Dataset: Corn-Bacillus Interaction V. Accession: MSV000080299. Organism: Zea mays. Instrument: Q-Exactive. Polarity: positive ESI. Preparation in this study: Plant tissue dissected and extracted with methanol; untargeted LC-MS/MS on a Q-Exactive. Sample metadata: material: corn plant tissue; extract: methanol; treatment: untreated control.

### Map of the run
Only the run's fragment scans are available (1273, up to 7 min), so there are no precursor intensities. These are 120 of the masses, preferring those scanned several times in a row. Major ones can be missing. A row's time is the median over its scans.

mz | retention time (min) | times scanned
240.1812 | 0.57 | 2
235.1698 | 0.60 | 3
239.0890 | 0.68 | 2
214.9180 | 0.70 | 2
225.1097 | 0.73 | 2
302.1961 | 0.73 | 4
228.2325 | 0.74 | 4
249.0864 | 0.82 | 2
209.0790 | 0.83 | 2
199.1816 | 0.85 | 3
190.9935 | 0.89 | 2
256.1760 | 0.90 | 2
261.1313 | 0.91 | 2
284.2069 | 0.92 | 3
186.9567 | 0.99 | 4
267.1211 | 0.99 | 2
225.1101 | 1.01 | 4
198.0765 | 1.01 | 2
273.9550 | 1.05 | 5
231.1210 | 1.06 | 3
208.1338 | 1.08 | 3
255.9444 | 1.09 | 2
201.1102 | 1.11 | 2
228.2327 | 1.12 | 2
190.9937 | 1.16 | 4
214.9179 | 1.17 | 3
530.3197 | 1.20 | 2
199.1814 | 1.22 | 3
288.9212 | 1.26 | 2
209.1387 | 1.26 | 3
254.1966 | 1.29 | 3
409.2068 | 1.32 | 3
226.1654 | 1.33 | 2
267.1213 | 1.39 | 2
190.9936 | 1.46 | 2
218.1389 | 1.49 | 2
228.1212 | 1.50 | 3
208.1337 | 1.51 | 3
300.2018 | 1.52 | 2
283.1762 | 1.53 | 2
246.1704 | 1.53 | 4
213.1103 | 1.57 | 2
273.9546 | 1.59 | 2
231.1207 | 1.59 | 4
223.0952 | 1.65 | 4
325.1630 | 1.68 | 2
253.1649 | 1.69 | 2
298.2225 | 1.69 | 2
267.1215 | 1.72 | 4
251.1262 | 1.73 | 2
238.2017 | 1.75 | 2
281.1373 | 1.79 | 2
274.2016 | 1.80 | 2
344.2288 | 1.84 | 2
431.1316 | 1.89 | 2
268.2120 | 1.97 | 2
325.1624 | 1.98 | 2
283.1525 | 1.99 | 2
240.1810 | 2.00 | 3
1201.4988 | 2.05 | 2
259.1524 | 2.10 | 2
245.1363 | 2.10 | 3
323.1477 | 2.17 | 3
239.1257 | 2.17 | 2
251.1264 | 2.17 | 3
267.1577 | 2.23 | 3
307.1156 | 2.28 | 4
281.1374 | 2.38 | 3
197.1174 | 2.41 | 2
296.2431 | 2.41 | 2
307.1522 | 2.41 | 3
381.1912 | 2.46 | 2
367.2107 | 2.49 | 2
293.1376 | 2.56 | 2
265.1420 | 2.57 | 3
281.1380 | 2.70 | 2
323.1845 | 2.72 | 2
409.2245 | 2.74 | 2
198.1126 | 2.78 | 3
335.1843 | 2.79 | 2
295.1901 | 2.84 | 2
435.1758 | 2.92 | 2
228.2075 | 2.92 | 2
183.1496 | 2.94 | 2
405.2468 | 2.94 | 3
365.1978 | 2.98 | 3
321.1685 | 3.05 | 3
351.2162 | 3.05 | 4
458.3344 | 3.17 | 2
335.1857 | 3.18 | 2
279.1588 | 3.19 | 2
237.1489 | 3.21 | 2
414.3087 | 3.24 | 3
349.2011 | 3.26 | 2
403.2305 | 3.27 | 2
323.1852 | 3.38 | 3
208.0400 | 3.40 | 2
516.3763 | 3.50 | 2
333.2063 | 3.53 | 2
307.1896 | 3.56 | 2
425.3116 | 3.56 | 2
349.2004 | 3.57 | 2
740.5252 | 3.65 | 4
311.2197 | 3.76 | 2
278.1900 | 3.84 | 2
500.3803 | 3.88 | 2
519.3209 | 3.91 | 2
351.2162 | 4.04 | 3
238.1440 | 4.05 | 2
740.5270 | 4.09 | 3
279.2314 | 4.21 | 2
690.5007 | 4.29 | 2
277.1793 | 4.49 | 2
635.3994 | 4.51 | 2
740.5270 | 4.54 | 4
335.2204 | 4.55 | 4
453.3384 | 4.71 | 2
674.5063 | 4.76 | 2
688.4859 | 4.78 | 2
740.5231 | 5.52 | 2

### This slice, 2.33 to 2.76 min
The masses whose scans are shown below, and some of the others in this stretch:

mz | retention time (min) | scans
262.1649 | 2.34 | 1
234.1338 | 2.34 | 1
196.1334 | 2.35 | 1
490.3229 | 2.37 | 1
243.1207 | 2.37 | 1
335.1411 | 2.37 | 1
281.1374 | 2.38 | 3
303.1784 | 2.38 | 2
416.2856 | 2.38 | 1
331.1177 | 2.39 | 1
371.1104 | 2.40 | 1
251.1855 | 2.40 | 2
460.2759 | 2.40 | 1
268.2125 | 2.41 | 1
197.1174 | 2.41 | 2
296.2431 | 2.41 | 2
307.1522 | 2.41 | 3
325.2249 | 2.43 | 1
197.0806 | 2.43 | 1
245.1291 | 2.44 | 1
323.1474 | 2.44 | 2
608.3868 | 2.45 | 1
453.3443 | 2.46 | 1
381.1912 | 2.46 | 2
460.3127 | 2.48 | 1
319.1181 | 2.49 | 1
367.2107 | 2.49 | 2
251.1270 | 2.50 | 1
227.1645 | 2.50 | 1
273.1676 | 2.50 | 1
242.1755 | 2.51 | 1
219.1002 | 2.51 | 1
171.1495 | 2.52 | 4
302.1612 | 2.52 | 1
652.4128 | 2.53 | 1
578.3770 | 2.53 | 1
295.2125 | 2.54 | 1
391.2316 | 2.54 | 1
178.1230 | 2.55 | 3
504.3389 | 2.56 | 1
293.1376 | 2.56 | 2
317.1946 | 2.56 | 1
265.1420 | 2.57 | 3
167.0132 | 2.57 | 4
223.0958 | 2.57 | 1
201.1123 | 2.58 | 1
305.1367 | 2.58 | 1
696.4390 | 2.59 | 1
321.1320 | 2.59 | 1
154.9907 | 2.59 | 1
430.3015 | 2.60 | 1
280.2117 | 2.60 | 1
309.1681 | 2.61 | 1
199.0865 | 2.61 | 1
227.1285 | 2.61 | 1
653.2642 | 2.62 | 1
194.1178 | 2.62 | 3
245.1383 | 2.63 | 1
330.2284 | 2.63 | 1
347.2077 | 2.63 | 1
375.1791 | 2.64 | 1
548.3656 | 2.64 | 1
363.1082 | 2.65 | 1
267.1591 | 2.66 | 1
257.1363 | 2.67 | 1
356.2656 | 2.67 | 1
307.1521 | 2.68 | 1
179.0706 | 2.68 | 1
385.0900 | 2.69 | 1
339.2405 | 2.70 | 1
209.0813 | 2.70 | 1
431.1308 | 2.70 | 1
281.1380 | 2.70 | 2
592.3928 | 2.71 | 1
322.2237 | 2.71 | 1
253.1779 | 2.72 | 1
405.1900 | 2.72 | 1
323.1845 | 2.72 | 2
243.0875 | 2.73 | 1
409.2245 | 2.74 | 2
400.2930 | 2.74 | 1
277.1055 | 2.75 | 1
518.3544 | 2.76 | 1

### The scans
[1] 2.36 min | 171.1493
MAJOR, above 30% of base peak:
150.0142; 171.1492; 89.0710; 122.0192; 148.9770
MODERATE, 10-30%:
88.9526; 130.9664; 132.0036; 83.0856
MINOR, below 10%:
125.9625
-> The ion is C9H19N2O+. This ion alone may not settle the call. Some main peaks are unassigned, so the spectrum may be mixed.

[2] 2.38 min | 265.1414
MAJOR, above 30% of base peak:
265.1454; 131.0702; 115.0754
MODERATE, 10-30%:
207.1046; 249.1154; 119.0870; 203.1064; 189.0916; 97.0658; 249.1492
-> The ion is C15H21O4+. A better scan would help confirm this.

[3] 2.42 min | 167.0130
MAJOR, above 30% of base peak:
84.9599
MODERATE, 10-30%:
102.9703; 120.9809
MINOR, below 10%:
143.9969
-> Reads as inorganic or metal-containing ion. Estimated probability 0.80.

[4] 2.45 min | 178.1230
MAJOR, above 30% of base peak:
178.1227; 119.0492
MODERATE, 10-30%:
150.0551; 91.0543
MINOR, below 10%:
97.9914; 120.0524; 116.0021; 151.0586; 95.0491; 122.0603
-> The ion is C11H16NO+. Estimated probability 0.96.
Peaks:
91.0543 C7H7+ (loss of C4H9NO)
95.0491 C6H7O+ (loss of C5H9N)
119.0492 C8H7O+ (loss of C3H9N)
122.0603 C7H8NO+ (loss of C4H8)
178.1227 precursor

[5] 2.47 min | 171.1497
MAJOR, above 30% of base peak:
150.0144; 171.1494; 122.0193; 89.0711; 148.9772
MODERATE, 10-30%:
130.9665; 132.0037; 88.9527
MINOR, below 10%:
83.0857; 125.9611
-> Best ion formula, uncertain: C9H19N2O+. This ion alone may not settle the call. Some main peaks are unassigned, so the spectrum may be mixed.

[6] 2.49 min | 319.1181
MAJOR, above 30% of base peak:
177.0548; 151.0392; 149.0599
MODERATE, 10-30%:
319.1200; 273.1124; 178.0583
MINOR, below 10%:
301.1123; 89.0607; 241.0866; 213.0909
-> Likely formula C17H18O6 ([M+H]+, ion C17H19O6+). Estimated probability 0.97.
Peaks:
89.0607 C4H9O2+
149.0599 C9H9O2+
151.0392 C8H7O3+
177.0548 C10H9O3+
213.0909 C14H13O2+
241.0866 C15H13O3+ (loss of C2H6O3)
273.1124 C16H17O4+ (loss of CH2O2)
319.1200 precursor
Possible structures for C17H18O6 [M+H]+ (probability):
COc1cc(C(=O)C(CO)c2ccc(O)c(OC)c2)ccc1O, p=41%
Erone, COc1cc(C(=O)C(CO)Oc2ccccc2OC)ccc1O, p=18%
COc1ccc(C(=O)C(O)Cc2ccc(O)c(OC)c2)c(O)c1, p=7%
COc1ccc(O)c(C(=O)C(CO)c2ccc(OC)c(O)c2)c1, p=4%
none of these, p=30%

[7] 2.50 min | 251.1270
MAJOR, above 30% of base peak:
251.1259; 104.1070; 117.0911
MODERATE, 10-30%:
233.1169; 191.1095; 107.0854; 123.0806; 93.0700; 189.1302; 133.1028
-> Best ion formula, uncertain: C14H19O4+. Some main peaks are unassigned, so the spectrum may be mixed.

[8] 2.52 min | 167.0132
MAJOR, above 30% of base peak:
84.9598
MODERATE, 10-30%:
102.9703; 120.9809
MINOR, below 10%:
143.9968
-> Reads as inorganic or metal-containing ion. Estimated probability 0.80.

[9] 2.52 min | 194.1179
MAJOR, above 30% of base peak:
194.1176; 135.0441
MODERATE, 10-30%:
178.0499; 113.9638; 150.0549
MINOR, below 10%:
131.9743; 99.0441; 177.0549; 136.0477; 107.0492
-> Likely formula C11H15NO2 ([M+H]+, ion C11H16NO2+). Estimated probability 0.71.
Peaks:
99.0441 C5H7O2+ (loss of C6H9N)
107.0492 C7H7O+ (loss of C4H9NO)
135.0441 C8H7O2+ (loss of C3H9N)
150.0549 C8H8NO2+ (loss of C3H8)
194.1176 precursor

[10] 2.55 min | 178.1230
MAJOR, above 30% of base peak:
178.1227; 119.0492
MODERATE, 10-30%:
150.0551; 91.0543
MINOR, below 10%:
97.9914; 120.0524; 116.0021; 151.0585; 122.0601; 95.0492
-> The ion is C11H16NO+. Estimated probability 0.96.
Peaks:
91.0543 C7H7+ (loss of C4H9NO)
95.0492 C6H7O+ (loss of C5H9N)
119.0492 C8H7O+ (loss of C3H9N)
122.0601 C7H8NO+ (loss of C4H8)
178.1227 precursor

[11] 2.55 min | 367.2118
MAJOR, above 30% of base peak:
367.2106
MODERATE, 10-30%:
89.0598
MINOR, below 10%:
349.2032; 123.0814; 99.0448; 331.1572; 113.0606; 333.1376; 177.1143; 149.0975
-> Best ion formula, uncertain: C20H31O6+. Estimated probability 0.61.
Peaks:
89.0598 C4H9O2+
99.0448 C5H7O2+
113.0606 C6H9O2+
123.0814 C8H11O+
149.0975 C10H13O+
349.2032 C20H29O5+ (loss of H2O)
367.2106 precursor

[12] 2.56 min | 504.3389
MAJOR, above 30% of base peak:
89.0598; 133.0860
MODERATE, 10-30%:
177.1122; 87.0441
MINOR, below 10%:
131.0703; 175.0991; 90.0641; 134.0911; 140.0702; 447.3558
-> Tentatively CCOCCOCCOCCOCCOCCOCCOCCOCCOCCOCCO (C22H46O11, [M+NH4]+). Estimated probability 0.62. Likely class: Organooxygen compounds.
Peaks:
87.0441 C4H7O2+
89.0598 C4H9O2+
131.0703 C6H11O3+
133.0860 C6H13O3+
177.1122 C8H17O4+
Possible structures for C22H46O11 [M+NH4]+ (probability):
CCOCCOCCOCCOCCOCCOCCOCCOCCOCCOCCO, p=62%
OCCOCCOCCOCCOCCCCOCCOCCOCCOCCOCCO, p=3%
none of these, p=35%

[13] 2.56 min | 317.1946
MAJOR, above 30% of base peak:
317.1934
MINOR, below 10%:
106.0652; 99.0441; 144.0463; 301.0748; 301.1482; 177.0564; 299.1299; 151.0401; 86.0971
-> Low-mass fragments fit 106.0652 C7H8N+, 86.0971 C5H12N+. No formula scored well. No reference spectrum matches.

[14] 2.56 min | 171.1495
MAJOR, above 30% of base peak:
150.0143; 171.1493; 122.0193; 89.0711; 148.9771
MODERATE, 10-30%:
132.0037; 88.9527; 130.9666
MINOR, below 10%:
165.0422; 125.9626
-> Best ion formula, uncertain: C9H19N2O+. This spectrum alone may not be enough to confirm it. Some main peaks are unassigned, so the spectrum may be mixed.

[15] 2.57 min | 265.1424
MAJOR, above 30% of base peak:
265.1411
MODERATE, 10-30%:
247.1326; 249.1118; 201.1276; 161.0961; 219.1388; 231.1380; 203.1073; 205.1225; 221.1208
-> Best ion formula, uncertain: C15H21O4+. A better scan would help confirm this.

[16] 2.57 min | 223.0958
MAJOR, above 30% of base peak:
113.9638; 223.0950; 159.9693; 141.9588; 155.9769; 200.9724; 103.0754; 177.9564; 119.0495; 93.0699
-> Likely formula C10H16O4 ([M+Na]+, ion C10H16NaO4+). Some main peaks are unassigned, so the spectrum may be mixed.

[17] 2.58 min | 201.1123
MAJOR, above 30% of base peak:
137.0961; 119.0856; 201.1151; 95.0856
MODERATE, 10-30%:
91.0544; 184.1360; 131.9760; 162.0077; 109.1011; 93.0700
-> Elutes with scan 16, and together they fit one molecule, C10H16O4, as [M+Na]+ there and [M+H]+ here. That would make the ion C10H17O4+.
Peaks:
91.0544 C7H7+
93.0700 C7H9+
95.0856 C7H11+
109.1011 C8H13+ (loss of C2H4O4)
119.0856 C9H11+
137.0961 C9H13O+ (loss of CH2O2 + H2O)

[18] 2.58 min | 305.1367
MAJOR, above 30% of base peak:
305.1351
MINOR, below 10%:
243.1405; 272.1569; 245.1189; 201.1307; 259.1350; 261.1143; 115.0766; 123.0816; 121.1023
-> Best ion formula, uncertain: C15H22NaO5+. A better scan would help confirm this.

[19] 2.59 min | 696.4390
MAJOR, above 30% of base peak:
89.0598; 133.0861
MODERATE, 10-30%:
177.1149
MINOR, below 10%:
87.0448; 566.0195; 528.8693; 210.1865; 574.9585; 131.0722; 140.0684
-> Likely HO-PEG15-OH, OCCOCCOCCOCCOCCOCCOCCOCCOCCOCCOCCOCCOCCOCCOCCO (C30H62O16, [M+NH4]+). Estimated probability 0.88. Likely class: Organooxygen compounds.
Peaks:
87.0448 C4H7O2+
89.0598 C4H9O2+ from *CCOCCO
133.0861 C6H13O3+ from *CCOCCOCCO
Possible structures for C30H62O16 [M+NH4]+ (probability):
HO-PEG15-OH, OCCOCCOCCOCCOCCOCCOCCOCCOCCOCCOCCOCCOCCOCCOCCO, p=88%
none of these, p=12%

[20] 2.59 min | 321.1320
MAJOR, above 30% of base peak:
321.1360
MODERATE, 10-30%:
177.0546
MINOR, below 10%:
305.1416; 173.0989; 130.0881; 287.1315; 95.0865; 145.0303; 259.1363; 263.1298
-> The ion is C17H21O6+. A better scan would help confirm this.

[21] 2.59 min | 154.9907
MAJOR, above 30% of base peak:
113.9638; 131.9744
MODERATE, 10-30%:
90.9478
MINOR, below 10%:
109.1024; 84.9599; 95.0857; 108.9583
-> Reads as inorganic or metal-containing ion. Estimated probability 0.80.

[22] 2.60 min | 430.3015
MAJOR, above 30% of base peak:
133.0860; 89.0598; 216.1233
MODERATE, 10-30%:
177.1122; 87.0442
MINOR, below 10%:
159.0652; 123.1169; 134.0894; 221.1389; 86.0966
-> Best ion formula, uncertain: C19H44NO9+. Estimated probability 0.54.
Peaks:
87.0442 C4H7O2+
89.0598 C4H9O2+
123.1169 C9H15+
133.0860 C6H13O3+
159.0652 C7H11O4+
177.1122 C8H17O4+
216.1233 C10H18NO4+
221.1389 C10H21O5+

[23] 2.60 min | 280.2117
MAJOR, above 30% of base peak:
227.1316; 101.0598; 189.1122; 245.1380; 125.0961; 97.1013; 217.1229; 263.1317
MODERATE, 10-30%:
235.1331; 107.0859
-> Low-mass fragments fit 107.0859 C8H11+, 97.1013 C7H13+. No formula scored well. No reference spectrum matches.

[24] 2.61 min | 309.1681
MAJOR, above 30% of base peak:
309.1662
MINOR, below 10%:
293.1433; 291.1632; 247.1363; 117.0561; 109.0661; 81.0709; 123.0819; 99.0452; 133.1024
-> Low-mass fragments fit 133.1024 C10H13+, 109.0661 C7H9O+, 99.0452 C5H7O2+, 81.0709 C6H9+. No formula scored well. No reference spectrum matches.

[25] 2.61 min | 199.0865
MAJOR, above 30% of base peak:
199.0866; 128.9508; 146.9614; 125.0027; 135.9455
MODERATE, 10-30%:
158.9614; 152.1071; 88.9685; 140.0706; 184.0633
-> No formula scored well. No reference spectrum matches.

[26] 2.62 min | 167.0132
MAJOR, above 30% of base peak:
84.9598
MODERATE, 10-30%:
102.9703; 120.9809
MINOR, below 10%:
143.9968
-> Reads as inorganic or metal-containing ion. Estimated probability 0.80.

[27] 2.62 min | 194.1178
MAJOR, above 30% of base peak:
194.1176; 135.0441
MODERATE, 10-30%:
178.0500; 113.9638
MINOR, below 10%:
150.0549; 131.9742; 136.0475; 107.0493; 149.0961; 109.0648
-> Likely formula C11H15NO2 ([M+H]+, ion C11H16NO2+). Estimated probability 0.71.
Peaks:
107.0493 C7H7O+ (loss of C4H9NO)
109.0648 C7H9O+ (loss of C4H7NO)
135.0441 C8H7O2+ (loss of C3H9N)
149.0961 C10H13O+ (loss of CH3NO)
150.0549 C8H8NO2+ (loss of C3H8)
194.1176 precursor

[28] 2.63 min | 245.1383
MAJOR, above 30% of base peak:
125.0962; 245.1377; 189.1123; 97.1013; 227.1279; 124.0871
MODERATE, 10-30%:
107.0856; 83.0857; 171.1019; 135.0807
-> The ion is C12H21O5+. Estimated probability 0.99.
Peaks:
83.0857 C6H11+
97.1013 C7H13+
107.0856 C8H11+
125.0962 C8H13O+
135.0807 C9H11O+
171.1019 C9H15O3+ (loss of C3H6O2)
189.1123 C9H17O4+ (loss of C3H4O)
227.1279 C12H19O4+ (loss of H2O)
245.1377 precursor

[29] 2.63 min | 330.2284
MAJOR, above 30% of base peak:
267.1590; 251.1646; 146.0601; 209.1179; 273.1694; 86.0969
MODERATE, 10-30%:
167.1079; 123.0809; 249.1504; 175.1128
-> Best ion formula, uncertain: C17H32NO5+. A better scan would help confirm this. Estimated probability 0.85.
Peaks:
123.0809 C8H11O+
167.1079 C10H15O2+
175.1128 C12H15O+
249.1504 C15H21O3+
251.1646 C15H23O3+
267.1590 C15H23O4+
273.1694 C14H25O5+ (loss of C3H7N)

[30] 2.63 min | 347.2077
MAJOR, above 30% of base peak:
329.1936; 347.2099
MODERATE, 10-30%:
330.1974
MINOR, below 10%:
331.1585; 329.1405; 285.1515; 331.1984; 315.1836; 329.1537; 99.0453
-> Candidate ion formulas, none certain: C17H31O7+ 0.82. The first would be C17H30O7 as [M+H]+. If C17H31O7+: assigned ions: 329.1936 C17H29O6+, 99.0453 C5H7O2+. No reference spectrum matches.

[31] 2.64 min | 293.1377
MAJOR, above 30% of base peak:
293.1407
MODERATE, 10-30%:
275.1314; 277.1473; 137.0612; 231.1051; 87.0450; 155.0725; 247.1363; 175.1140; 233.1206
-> Best ion formula, uncertain: C16H21O5+.

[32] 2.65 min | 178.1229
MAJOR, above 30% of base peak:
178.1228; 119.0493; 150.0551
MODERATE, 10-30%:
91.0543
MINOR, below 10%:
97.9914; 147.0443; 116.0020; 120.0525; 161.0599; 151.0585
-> The ion is C11H16NO+. Estimated probability 0.96.
Peaks:
91.0543 C7H7+ (loss of C4H9NO)
119.0493 C8H7O+ (loss of C3H9N)
178.1228 precursor

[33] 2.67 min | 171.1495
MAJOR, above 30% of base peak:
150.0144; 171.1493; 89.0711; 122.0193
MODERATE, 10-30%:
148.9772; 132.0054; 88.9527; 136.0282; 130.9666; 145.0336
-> Best ion formula, uncertain: C9H19N2O+. May be an in-source fragment. Some main peaks are unassigned, so the spectrum may be mixed.

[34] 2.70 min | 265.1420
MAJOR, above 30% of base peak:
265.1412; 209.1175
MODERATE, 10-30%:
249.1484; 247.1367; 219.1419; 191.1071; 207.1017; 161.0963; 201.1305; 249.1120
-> The ion is C15H21O4+. Estimated probability 1.00.
Peaks:
161.0963 C11H13O+
191.1071 C12H15O2+ (loss of C3H6O2)
207.1017 C12H15O3+ (loss of C3H6O)
209.1175 C12H17O3+ (loss of C3H4O)
249.1120 C14H17O4+ (loss of CH4)
265.1412 precursor
Possible structures for C15H22O5 [M+H-H2O]+ (probability):
artemisinin, CC1CCC2C(C)C(=O)OC3OC4(C)CCC1C32OO4, p=23%
none of these, p=77%

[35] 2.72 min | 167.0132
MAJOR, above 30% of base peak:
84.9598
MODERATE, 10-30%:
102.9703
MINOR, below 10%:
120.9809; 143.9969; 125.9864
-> Reads as inorganic or metal-containing ion. Estimated probability 0.80.

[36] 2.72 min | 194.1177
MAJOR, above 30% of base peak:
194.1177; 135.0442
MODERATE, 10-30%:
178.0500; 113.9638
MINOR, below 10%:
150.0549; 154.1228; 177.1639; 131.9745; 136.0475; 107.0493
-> Likely formula C11H15NO2 ([M+H]+, ion C11H16NO2+). Estimated probability 0.71.
Peaks:
107.0493 C7H7O+ (loss of C4H9NO)
135.0442 C8H7O2+ (loss of C3H9N)
150.0549 C8H8NO2+ (loss of C3H8)
194.1177 precursor

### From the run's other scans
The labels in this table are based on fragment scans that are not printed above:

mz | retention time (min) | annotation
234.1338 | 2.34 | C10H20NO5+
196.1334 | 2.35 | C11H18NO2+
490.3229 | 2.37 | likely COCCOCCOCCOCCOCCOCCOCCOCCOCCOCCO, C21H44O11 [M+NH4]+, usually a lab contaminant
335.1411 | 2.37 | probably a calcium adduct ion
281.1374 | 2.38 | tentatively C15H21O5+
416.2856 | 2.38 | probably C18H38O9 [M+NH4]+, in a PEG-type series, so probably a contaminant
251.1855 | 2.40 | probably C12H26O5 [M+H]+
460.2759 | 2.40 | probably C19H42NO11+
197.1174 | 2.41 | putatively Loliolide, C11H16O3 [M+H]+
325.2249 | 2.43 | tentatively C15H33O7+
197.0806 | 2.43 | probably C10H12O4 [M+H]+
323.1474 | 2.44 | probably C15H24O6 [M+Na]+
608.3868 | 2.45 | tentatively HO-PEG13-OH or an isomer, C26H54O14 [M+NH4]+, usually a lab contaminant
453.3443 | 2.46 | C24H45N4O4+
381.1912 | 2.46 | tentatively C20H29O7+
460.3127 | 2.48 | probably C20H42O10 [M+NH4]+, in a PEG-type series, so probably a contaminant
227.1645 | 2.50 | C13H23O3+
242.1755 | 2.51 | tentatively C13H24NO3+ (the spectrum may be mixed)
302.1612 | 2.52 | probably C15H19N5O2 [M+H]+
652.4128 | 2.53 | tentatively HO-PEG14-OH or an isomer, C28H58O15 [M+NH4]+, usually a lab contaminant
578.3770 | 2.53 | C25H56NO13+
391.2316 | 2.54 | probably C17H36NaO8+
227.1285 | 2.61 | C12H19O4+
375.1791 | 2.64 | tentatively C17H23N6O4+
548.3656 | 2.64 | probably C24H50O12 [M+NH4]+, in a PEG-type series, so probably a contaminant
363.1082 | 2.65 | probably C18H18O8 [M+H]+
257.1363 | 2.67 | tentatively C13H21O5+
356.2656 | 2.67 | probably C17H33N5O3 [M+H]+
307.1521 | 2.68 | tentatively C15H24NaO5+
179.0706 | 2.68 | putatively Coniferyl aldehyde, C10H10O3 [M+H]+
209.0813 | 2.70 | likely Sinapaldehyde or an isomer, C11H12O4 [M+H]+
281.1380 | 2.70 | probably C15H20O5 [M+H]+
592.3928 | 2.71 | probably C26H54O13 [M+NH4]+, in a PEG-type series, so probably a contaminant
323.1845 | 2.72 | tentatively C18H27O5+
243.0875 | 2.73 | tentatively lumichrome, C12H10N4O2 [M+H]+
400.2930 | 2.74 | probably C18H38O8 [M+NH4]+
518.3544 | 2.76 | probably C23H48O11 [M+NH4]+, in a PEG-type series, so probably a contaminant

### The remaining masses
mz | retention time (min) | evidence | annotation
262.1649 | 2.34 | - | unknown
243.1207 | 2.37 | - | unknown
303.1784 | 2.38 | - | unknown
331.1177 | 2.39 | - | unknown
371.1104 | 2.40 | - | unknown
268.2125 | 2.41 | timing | probably [M+NH4]+ of the molecule that gives 251.1855 (C12H26O5)
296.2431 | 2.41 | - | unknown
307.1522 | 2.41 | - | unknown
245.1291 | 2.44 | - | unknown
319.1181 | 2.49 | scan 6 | probably C17H18O6 [M+H]+
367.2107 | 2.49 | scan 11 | tentatively C20H31O6+
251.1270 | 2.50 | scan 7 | tentatively C14H19O4+ (the spectrum may be mixed)
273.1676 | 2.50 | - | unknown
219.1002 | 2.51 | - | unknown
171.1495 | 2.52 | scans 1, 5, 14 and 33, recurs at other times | probably C9H19N2O+ (the spectrum may be mixed) (perhaps background, or a peak's tail)
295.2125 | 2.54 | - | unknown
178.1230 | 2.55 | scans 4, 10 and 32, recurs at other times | C11H16NO+ (perhaps background, or a peak's tail)
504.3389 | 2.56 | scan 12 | tentatively CCOCCOCCOCCOCCOCCOCCOCCOCCOCCOCCO, C22H46O11 [M+NH4]+, usually a lab contaminant
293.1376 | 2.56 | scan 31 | tentatively C16H21O5+
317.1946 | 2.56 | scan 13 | unknown
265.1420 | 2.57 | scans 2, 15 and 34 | probably C15H21O4+
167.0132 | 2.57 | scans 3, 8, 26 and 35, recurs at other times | probably an inorganic or metal-containing ion (perhaps background, or a peak's tail)
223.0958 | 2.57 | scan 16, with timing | probably [M+Na]+ of the molecule that gives 201.1123 (C10H16O4)
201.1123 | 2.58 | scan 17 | probably C10H16O4 [M+H]+
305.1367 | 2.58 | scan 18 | tentatively C15H22NaO5+
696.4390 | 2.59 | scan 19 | likely HO-PEG15-OH, C30H62O16 [M+NH4]+, usually a lab contaminant
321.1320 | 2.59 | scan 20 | probably C17H21O6+
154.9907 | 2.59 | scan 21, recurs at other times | probably an inorganic or metal-containing ion (perhaps background, or a peak's tail)
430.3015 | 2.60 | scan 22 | tentatively C19H44NO9+, in a PEG-type series, so probably a contaminant
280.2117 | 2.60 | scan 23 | unknown
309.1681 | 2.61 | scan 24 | unknown
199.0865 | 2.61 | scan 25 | unknown
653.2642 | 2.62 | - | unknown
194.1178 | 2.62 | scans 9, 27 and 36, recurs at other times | probably C11H15NO2 [M+H]+ (perhaps background, or a peak's tail)
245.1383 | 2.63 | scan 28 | C12H21O5+
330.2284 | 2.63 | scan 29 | tentatively C17H32NO5+
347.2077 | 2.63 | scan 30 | unknown
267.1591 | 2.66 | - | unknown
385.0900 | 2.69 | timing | probably [M+Na]+ of the molecule that gives 363.1082 (C18H18O8)
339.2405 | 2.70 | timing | probably [M+H-NH3]+ of the molecule that gives 356.2656 (C17H33N5O3)
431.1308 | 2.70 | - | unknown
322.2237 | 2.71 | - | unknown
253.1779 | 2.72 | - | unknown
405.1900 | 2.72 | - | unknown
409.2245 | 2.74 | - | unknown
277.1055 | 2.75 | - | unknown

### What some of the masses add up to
- At 2.40 min, 2 masses probably come from one molecule, C12H26O5: 251.1855 [M+H]+ and 268.2125 [M+NH4]+.
- At 2.58 min, 2 masses probably come from one molecule, C10H16O4: 201.1123 [M+H]+ and 223.0958 [M+Na]+.
- At 2.65 min, 2 masses probably come from one molecule, C18H18O8: 363.1082 [M+H]+ and 385.0900 [M+Na]+.
- At 2.67 min, 2 masses probably come from one molecule, C17H33N5O3: 356.2656 [M+H]+ and 339.2405 [M+H-NH3]+.